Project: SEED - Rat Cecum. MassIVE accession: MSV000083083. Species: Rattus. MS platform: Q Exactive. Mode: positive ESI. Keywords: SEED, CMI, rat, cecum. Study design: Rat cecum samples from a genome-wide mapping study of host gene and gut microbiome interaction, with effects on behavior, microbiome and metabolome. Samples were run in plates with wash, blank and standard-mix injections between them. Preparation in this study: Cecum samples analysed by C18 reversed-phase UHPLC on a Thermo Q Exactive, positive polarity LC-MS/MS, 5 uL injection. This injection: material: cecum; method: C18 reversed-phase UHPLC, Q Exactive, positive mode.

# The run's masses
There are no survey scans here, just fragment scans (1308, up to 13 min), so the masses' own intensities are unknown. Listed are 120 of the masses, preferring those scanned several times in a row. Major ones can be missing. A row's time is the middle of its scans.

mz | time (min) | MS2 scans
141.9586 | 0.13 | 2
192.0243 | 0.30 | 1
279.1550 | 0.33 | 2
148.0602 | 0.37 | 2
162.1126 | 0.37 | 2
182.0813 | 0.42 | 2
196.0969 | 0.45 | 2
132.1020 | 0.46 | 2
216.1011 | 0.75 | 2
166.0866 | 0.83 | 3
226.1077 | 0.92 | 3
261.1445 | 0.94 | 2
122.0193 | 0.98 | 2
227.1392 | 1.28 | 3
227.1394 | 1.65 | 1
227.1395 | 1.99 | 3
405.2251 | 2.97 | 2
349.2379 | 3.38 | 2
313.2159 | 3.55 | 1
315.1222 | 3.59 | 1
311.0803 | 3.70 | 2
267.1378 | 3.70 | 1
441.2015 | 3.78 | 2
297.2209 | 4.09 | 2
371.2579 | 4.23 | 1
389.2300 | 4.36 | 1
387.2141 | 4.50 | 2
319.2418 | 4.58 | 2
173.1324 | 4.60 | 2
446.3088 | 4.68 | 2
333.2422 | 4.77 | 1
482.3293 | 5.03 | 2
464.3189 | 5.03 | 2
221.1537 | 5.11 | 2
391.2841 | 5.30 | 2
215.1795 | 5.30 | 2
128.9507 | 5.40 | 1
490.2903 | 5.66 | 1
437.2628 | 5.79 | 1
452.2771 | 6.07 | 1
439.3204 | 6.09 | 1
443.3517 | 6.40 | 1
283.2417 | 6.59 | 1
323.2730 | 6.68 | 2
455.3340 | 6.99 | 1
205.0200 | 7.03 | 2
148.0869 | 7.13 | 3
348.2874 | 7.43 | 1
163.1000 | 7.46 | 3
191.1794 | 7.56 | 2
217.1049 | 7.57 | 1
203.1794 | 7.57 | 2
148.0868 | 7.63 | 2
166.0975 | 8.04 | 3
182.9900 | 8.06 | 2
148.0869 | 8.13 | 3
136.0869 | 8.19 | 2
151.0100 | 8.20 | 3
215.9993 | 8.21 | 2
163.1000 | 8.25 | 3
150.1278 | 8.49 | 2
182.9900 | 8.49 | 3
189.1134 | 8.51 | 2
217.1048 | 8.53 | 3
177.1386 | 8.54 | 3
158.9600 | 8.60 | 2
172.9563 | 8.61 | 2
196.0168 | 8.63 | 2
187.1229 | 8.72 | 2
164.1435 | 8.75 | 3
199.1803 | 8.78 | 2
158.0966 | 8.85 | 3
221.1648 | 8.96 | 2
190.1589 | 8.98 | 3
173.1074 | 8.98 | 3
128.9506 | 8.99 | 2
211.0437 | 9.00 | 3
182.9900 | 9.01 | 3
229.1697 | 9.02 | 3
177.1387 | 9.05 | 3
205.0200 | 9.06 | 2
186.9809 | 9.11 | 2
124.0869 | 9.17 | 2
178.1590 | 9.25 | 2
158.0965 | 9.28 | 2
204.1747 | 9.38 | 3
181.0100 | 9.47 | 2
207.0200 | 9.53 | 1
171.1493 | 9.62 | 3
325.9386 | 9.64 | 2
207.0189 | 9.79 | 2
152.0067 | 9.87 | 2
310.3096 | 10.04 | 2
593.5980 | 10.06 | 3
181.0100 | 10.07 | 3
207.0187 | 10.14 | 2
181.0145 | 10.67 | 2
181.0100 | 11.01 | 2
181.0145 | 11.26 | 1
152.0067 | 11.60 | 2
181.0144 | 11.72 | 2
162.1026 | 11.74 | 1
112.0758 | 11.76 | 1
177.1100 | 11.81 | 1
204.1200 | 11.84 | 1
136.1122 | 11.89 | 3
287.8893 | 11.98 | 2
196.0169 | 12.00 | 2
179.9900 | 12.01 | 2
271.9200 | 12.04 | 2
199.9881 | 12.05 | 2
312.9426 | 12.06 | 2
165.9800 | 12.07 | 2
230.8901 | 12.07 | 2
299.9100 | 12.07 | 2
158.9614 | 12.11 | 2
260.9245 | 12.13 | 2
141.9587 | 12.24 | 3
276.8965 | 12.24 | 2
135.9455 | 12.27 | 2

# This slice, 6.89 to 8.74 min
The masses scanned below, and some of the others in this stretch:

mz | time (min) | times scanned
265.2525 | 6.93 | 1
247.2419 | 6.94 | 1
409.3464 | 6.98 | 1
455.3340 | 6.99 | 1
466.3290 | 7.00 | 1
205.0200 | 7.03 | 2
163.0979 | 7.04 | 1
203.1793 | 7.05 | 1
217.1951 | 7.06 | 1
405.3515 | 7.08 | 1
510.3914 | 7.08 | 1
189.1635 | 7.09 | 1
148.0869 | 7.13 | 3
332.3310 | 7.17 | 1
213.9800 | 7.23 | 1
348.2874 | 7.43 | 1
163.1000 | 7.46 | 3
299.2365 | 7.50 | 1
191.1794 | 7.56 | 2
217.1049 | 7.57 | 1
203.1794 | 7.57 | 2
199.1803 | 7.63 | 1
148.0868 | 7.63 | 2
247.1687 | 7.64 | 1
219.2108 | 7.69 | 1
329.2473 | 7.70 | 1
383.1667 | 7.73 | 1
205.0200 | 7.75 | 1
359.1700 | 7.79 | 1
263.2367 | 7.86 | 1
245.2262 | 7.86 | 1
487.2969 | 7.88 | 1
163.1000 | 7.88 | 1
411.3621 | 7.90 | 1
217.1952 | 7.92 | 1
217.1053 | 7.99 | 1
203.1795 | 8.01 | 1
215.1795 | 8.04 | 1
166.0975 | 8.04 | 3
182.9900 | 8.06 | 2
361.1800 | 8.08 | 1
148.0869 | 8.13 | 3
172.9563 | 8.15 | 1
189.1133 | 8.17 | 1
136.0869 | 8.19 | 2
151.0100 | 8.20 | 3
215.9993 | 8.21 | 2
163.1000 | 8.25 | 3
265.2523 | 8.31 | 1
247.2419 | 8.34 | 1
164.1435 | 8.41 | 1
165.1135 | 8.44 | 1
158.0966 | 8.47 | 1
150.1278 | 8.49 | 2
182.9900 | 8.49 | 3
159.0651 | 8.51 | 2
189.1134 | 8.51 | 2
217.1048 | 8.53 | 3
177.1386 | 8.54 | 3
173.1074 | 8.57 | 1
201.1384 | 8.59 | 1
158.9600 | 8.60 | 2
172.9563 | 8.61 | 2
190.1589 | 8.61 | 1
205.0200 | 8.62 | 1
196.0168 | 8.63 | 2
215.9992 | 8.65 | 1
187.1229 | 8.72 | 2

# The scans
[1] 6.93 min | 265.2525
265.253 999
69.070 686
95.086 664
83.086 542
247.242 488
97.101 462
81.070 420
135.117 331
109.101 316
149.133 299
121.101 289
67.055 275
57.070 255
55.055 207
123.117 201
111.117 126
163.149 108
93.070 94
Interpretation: [M+H-H2O]+ of FA 18:1, C18H34O2; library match, given at the level the spectrum supports. Double-bond position and branching are not determined.
Fragment ions: 265.253 C18H33O+ precursor | 247.242 C18H31+ loss of H2O | 163.149 C12H19+ | 149.133 C11H17+ | 135.117 C10H15+ | 123.117 C9H15+ | 121.101 C9H13+ | 111.117 C8H15+ | 109.101 C8H13+ | 97.101 C7H13+ | 95.086 C7H11+ | 93.070 C7H9+ | 83.086 C6H11+ | 81.070 C6H9+ | 69.070 C5H9+ | 67.055 C5H7+ | 57.070 C4H9+ | 55.055 C4H7+

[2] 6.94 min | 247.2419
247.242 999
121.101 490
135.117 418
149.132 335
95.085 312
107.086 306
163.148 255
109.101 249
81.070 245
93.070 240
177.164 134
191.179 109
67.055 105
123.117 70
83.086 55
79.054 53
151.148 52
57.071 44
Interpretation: Appears at about the same time as scan 1, and the two masses fit one molecule, C18H34O2, as [M+H-H2O]+ there and [M+H-2H2O]+ here. That would make the ion C18H31+.
Fragment ions: 247.242 C18H31+ precursor | 191.179 C14H23+ loss of C4H8 | 177.164 C13H21+ loss of C5H10 | 163.148 C12H19+ loss of C6H12 | 151.148 C11H19+ loss of C7H12 | 149.132 C11H17+ loss of C7H14 | 135.117 C10H15+ | 123.117 C9H15+ | 121.101 C9H13+ | 109.101 C8H13+ | 107.086 C8H11+ | 95.085 C7H11+ | 93.070 C7H9+ | 83.086 C6H11+ | 81.070 C6H9+ | 79.054 C6H7+ | 67.055 C5H7+ | 57.071 C4H9+

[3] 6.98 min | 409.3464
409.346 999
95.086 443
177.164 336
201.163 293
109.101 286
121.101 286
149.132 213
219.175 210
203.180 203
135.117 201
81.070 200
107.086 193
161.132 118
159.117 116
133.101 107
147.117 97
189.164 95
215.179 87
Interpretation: Ion formula C29H45O+; adduct and structure open. (p = 1.00).
Fragment ions: 409.346 C29H45O+ precursor | 219.175 C15H23O+ | 215.179 C16H23+ | 203.180 C15H23+ | 201.163 C15H21+ | 189.164 C14H21+ | 177.164 C13H21+ | 161.132 C12H17+ | 159.117 C12H15+ | 149.132 C11H17+ | 147.117 C11H15+ | 135.117 C10H15+ | 133.101 C10H13+ | 121.101 C9H13+ | 109.101 C8H13+ | 107.086 C8H11+ | 95.086 C7H11+ | 81.070 C6H9+

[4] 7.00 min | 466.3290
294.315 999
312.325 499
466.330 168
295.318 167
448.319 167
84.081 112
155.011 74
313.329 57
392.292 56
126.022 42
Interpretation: Likely formula C23H48NO6P ([M+H]+, ion C23H49NO6P+). (p = 0.98).
Fragment ions: 466.330 C23H49NO6P+ precursor | 448.319 C23H47NO5P+ loss of H2O | 392.292 C20H43NO4P+ loss of C3H6O2 | 312.325 C20H42NO+ | 294.315 C20H40N+ | 155.011 C3H8O5P+ | 84.081 C5H10N+
Chance of each structure for C23H48NO6P [M+H]+: CCCCCCCCC=CCCCCCCCCNCCOP(=O)(O)OCC(O)CO (in silico): 0.15 | something else: 0.85

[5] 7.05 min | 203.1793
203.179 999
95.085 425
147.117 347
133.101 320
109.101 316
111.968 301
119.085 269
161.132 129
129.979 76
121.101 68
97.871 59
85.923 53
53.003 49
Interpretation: Ion formula C15H23+; adduct and structure open. (p = 1.00).
Fragment ions: 203.179 C15H23+ precursor | 161.132 C12H17+ loss of C3H6 | 147.117 C11H15+ loss of C4H8 | 133.101 C10H13+ loss of C5H10 | 121.101 C9H13+ loss of C6H10 | 119.085 C9H11+ loss of C6H12 | 109.101 C8H13+ loss of C7H10 | 95.085 C7H11+

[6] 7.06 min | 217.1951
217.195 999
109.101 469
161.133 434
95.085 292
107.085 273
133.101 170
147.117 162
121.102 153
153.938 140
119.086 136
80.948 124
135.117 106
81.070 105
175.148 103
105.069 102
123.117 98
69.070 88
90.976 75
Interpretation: Ion formula C16H25+; adduct and structure open. (p = 1.00).
Fragment ions: 217.195 C16H25+ precursor | 175.148 C13H19+ loss of C3H6 | 161.133 C12H17+ loss of C4H8 | 147.117 C11H15+ loss of C5H10 | 135.117 C10H15+ loss of C6H10 | 133.101 C10H13+ loss of C6H12 | 123.117 C9H15+ loss of C7H10 | 121.102 C9H13+ loss of C7H12 | 119.086 C9H11+ loss of C7H14 | 109.101 C8H13+ | 107.085 C8H11+ | 105.069 C8H9+ | 95.085 C7H11+ | 81.070 C6H9+ | 69.070 C5H9+

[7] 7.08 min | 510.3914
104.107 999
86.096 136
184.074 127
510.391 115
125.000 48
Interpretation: C26H56NO6P, seen as [M+H]+: LPC O-18:0.
Fragment ions: 510.391 C26H57NO6P+ precursor | 184.074 C5H15NO4P+ | 125.000 C2H6O4P+ | 104.107 C5H14NO+ | 86.096 C5H12N+

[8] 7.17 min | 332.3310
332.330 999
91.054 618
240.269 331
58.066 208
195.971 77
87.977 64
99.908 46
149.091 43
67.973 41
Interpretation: [M]+ of C23H42N: Benzyl-dimethyl-tetradecylammonium, CCCCCCCCCCCCCC[N+](C)(C)Cc1ccccc1, or an isomer much like it. (p = 0.96). Likely class: Benzene and substituted derivatives.
Fragment ions: 332.330 C23H42N+ precursor | 240.269 C16H34N+ loss of C7H8 | 91.054 C7H7+ | 58.066 C3H8N+

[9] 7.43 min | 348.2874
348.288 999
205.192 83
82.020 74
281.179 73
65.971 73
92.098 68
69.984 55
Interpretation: Ion formula C20H39NNaO2+; adduct and structure open. This ion alone may not settle the call.

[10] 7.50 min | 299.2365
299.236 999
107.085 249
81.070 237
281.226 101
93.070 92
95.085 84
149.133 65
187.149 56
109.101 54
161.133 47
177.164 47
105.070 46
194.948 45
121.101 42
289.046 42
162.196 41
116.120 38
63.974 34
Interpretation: Ion formula C21H31O+; adduct and structure open. (p = 1.00). Likely class: Steroids and steroid derivatives.
Fragment ions: 299.236 C21H31O+ precursor | 281.226 C21H29+ loss of H2O | 187.149 C14H19+ | 177.164 C13H21+ | 161.133 C12H17+ | 149.133 C11H17+ | 121.101 C9H13+ | 109.101 C8H13+ | 107.085 C8H11+ | 105.070 C8H9+ | 95.085 C7H11+ | 93.070 C7H9+ | 81.070 C6H9+

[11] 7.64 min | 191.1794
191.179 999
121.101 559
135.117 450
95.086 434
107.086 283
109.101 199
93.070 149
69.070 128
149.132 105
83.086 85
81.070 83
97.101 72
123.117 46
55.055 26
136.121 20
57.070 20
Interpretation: Ion formula C14H23+; adduct and structure open. (p = 1.00).
Fragment ions: 191.179 C14H23+ precursor | 149.132 C11H17+ loss of C3H6 | 135.117 C10H15+ loss of C4H8 | 123.117 C9H15+ loss of C5H8 | 121.101 C9H13+ loss of C5H10 | 109.101 C8H13+ loss of C6H10 | 107.086 C8H11+ loss of C6H12 | 97.101 C7H13+ loss of C7H10 | 95.086 C7H11+ loss of C7H12 | 93.070 C7H9+ loss of C7H14 | 83.086 C6H11+ | 81.070 C6H9+ | 69.070 C5H9+ | 55.055 C4H7+

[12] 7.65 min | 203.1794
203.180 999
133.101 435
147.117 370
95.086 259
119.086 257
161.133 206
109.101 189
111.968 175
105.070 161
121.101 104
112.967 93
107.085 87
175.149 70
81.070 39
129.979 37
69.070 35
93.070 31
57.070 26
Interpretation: Ion formula C15H23+; adduct and structure open. (p = 1.00).
Fragment ions: 203.180 C15H23+ precursor | 175.149 C13H19+ loss of C2H4 | 161.133 C12H17+ loss of C3H6 | 147.117 C11H15+ loss of C4H8 | 133.101 C10H13+ loss of C5H10 | 121.101 C9H13+ loss of C6H10 | 119.086 C9H11+ loss of C6H12 | 109.101 C8H13+ loss of C7H10 | 107.085 C8H11+ loss of C7H12 | 105.070 C8H9+ loss of C7H14 | 95.086 C7H11+ | 93.070 C7H9+ | 81.070 C6H9+ | 69.070 C5H9+ | 57.070 C4H9+

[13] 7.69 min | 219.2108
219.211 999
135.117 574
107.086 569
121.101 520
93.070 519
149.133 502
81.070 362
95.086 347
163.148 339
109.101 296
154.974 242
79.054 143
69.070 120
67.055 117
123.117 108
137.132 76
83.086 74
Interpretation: Ion formula C16H27+; adduct and structure open. (p = 1.00).
Fragment ions: 219.211 C16H27+ precursor | 163.148 C12H19+ loss of C4H8 | 149.133 C11H17+ loss of C5H10 | 137.132 C10H17+ loss of C6H10 | 135.117 C10H15+ loss of C6H12 | 123.117 C9H15+ loss of C7H12 | 121.101 C9H13+ loss of C7H14 | 109.101 C8H13+ | 107.086 C8H11+ | 95.086 C7H11+ | 93.070 C7H9+ | 83.086 C6H11+ | 81.070 C6H9+ | 79.054 C6H7+ | 69.070 C5H9+ | 67.055 C5H7+

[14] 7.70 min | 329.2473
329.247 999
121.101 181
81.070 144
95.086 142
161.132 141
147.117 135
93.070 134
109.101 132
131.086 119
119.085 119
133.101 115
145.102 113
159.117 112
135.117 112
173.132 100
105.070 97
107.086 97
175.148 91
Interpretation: Ion formula C22H33O2+; adduct and structure open. (p = 1.00).
Fragment ions: 329.247 C22H33O2+ precursor | 175.148 C13H19+ | 173.132 C13H17+ | 161.132 C12H17+ | 159.117 C12H15+ | 147.117 C11H15+ | 145.102 C11H13+ | 135.117 C10H15+ | 133.101 C10H13+ | 131.086 C10H11+ | 121.101 C9H13+ | 119.085 C9H11+ | 109.101 C8H13+ | 107.086 C8H11+ | 105.070 C8H9+ | 95.086 C7H11+ | 93.070 C7H9+ | 81.070 C6H9+

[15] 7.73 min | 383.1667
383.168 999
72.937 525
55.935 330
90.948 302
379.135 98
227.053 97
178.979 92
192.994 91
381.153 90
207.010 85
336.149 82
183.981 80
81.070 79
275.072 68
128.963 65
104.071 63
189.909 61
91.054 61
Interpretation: By mass alone: 91.054 C7H7+, 81.070 C6H9+.

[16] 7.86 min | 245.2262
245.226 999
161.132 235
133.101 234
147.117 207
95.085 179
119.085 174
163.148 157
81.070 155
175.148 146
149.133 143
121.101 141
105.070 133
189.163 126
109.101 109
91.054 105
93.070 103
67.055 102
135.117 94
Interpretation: Ion formula C18H29+; adduct and structure open. (p = 1.00).
Fragment ions: 245.226 C18H29+ precursor | 189.163 C14H21+ loss of C4H8 | 175.148 C13H19+ loss of C5H10 | 163.148 C12H19+ loss of C6H10 | 161.132 C12H17+ loss of C6H12 | 149.133 C11H17+ loss of C7H12 | 147.117 C11H15+ loss of C7H14 | 135.117 C10H15+ | 133.101 C10H13+ | 121.101 C9H13+ | 119.085 C9H11+ | 109.101 C8H13+ | 105.070 C8H9+ | 95.085 C7H11+ | 93.070 C7H9+ | 91.054 C7H7+ | 81.070 C6H9+ | 67.055 C5H7+

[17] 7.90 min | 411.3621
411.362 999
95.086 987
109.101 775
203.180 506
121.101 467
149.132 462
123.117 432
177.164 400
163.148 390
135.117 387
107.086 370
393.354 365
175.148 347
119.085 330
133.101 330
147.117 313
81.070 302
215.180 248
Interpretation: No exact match. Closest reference: Beta-Boswellic acid, CC1CCC2(C)CCC3(C)C(=CCC4C5(C)CCC(O)C(C)(C(=O)O)C5CCC43C)C2C1C ([M+H-H2O]+ 439.3571), shifted by -27.9949 (-CO). That gives C29H47O+. The scaffold is a hypothesis.
Fragment ions: 411.362 C29H47O+ precursor | 215.180 C16H23+ | 203.180 C15H23+ | 177.164 C13H21+ | 175.148 C13H19+ | 163.148 C12H19+ | 149.132 C11H17+ | 147.117 C11H15+ | 135.117 C10H15+ | 133.101 C10H13+ | 123.117 C9H15+ | 121.101 C9H13+ | 119.085 C9H11+ | 109.101 C8H13+ | 107.086 C8H11+ | 95.086 C7H11+ | 81.070 C6H9+

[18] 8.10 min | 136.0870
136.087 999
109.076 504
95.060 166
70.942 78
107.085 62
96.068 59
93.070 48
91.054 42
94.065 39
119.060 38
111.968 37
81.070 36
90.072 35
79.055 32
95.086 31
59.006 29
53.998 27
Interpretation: Ion formula C7H10N3+; adduct and structure open. (p = 1.00).
Fragment ions: 136.087 C7H10N3+ precursor | 119.060 C7H7N2+ loss of NH3 | 109.076 C6H9N2+ loss of HCN | 95.060 C5H7N2+ loss of C2H3N | 94.065 C6H8N+ loss of CH2N2 | 81.070 C6H9+ loss of CHN3 | 79.055 C6H7+ loss of CH3N3

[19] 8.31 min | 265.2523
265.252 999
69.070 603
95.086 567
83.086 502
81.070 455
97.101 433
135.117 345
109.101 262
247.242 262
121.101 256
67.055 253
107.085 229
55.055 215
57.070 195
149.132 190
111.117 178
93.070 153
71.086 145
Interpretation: Lipid FA 18:1 (C18H34O2, [M+H-H2O]+), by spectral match. Compound class: fatty acid.
Fragment ions: 265.252 C18H33O+ precursor | 247.242 C18H31+ loss of H2O | 149.132 C11H17+ | 135.117 C10H15+ | 121.101 C9H13+ | 111.117 C8H15+ | 109.101 C8H13+ | 107.085 C8H11+ | 97.101 C7H13+ | 95.086 C7H11+ | 93.070 C7H9+ | 83.086 C6H11+ | 81.070 C6H9+ | 71.086 C5H11+ | 69.070 C5H9+ | 67.055 C5H7+ | 57.070 C4H9+ | 55.055 C4H7+

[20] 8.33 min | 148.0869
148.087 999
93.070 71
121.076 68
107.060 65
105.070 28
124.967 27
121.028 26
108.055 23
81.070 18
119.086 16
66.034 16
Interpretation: Best ion formula, uncertain: C8H10N3+. (p = 0.83).
Fragment ions: 148.087 C8H10N3+ precursor | 121.076 C7H9N2+ loss of HCN | 108.055 C5H6N3+ loss of C3H4 | 107.060 C6H7N2+ loss of C2H3N | 93.070 C7H9+ loss of CHN3 | 81.070 C6H9+ loss of C2HN3 | 66.034 C4H4N+ loss of C4H6N2

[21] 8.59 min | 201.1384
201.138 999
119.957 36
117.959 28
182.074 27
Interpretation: Best ion formula, uncertain: C13H17N2+. A better scan would help confirm this.

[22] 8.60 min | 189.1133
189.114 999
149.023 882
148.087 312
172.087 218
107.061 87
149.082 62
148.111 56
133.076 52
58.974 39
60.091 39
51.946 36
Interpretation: Ion formula C10H13N4+; adduct and structure open.

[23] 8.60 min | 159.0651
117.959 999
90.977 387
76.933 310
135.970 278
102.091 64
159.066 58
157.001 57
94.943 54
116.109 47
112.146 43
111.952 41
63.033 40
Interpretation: Likely inorganic or metal-containing ion. A better scan would help confirm this. (p = 0.78)

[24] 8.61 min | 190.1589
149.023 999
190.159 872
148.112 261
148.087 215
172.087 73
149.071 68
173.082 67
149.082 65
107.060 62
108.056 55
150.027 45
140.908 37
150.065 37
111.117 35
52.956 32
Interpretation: Best ion formula, uncertain: C13H20N+. A better scan would help confirm this.

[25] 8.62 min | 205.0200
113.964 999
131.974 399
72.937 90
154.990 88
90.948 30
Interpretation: Likely inorganic or metal-containing ion. (p = 0.80)

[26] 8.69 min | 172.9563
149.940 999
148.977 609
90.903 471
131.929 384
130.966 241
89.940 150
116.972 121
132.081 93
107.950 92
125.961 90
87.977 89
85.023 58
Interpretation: Likely inorganic or metal-containing ion. (p = 0.80)

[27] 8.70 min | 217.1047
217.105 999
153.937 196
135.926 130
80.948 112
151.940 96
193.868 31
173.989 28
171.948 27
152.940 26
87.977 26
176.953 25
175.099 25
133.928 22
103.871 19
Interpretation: Likely inorganic or metal-containing ion. (p = 0.80)

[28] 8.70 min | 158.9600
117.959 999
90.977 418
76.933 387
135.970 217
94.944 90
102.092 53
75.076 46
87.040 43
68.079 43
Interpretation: Likely inorganic or metal-containing ion. (p = 0.80)

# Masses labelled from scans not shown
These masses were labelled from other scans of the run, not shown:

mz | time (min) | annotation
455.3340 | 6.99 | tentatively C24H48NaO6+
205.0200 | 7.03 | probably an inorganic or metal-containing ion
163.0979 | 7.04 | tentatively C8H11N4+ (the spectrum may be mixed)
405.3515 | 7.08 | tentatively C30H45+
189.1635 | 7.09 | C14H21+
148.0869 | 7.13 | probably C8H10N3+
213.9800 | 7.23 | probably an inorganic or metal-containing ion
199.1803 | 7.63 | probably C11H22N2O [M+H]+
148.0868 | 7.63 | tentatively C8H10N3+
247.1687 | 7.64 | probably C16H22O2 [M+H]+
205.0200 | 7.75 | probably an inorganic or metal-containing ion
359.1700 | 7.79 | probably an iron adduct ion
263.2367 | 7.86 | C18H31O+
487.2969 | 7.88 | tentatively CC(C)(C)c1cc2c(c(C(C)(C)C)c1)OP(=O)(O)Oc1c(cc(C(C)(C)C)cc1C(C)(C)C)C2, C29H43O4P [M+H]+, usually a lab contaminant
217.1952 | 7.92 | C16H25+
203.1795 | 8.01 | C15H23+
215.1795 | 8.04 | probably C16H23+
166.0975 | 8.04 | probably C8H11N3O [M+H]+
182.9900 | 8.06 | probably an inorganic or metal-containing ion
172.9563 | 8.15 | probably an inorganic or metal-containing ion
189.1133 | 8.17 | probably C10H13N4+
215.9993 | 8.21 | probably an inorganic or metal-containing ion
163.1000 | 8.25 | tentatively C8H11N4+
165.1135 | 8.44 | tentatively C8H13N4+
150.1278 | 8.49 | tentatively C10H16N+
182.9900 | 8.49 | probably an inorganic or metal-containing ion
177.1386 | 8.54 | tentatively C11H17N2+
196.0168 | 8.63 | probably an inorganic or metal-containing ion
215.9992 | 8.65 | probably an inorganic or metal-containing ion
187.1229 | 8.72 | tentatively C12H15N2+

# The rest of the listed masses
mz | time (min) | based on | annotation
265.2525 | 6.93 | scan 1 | putatively FA 18:1, C18H34O2 [M+H-H2O]+
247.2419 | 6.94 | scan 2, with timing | probably [M+H-2H2O]+ of the molecule that gives 265.2525 (putatively FA 18:1)
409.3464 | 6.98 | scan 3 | C29H45O+
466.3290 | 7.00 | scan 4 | probably C23H48NO6P [M+H]+
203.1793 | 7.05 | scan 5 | C15H23+
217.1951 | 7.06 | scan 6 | C16H25+
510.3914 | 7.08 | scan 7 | putatively LPC O-18:0, C26H56NO6P [M+H]+
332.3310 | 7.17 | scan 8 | Benzyl-dimethyl-tetradecylammonium or an isomer, C23H42N [M]+, usually a lab contaminant
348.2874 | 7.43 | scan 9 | probably C20H39NNaO2+
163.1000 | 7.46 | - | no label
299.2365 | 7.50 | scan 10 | C21H31O+
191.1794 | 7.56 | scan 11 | C14H23+
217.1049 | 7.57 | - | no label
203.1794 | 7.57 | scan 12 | C15H23+
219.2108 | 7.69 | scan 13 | C16H27+
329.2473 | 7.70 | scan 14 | C22H33O2+
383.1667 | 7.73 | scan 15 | no label
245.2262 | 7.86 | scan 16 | C18H29+
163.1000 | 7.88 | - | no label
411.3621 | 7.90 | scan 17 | C29H47O+
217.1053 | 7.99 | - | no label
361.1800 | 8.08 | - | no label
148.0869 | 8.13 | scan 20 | tentatively C8H10N3+
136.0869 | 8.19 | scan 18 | C7H10N3+
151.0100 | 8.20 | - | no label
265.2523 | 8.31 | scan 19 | putatively FA 18:1, C18H34O2 [M+H-H2O]+
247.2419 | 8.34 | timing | probably [M+H-2H2O]+ of the molecule that gives 265.2523 (putatively FA 18:1)
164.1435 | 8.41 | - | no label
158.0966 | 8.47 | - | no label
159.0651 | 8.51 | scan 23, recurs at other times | probably an inorganic or metal-containing ion (perhaps background, or a peak's tail)
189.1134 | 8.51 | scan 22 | probably C10H13N4+
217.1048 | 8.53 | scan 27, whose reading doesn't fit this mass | no label
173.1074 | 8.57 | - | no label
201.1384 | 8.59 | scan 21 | tentatively C13H17N2+
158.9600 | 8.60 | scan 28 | probably an inorganic or metal-containing ion
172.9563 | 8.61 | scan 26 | probably an inorganic or metal-containing ion
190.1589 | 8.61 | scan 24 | tentatively C13H20N+
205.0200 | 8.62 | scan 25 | probably an inorganic or metal-containing ion

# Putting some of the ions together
- At 6.93 min, 2 masses probably come from one molecule, putatively FA 18:1 (C18H34O2): 265.2525 [M+H-H2O]+ and 247.2419 [M+H-2H2O]+.
- At 8.31 min, 2 masses probably come from one molecule, putatively FA 18:1 (C18H34O2): 265.2523 [M+H-H2O]+ and 247.2419 [M+H-2H2O]+.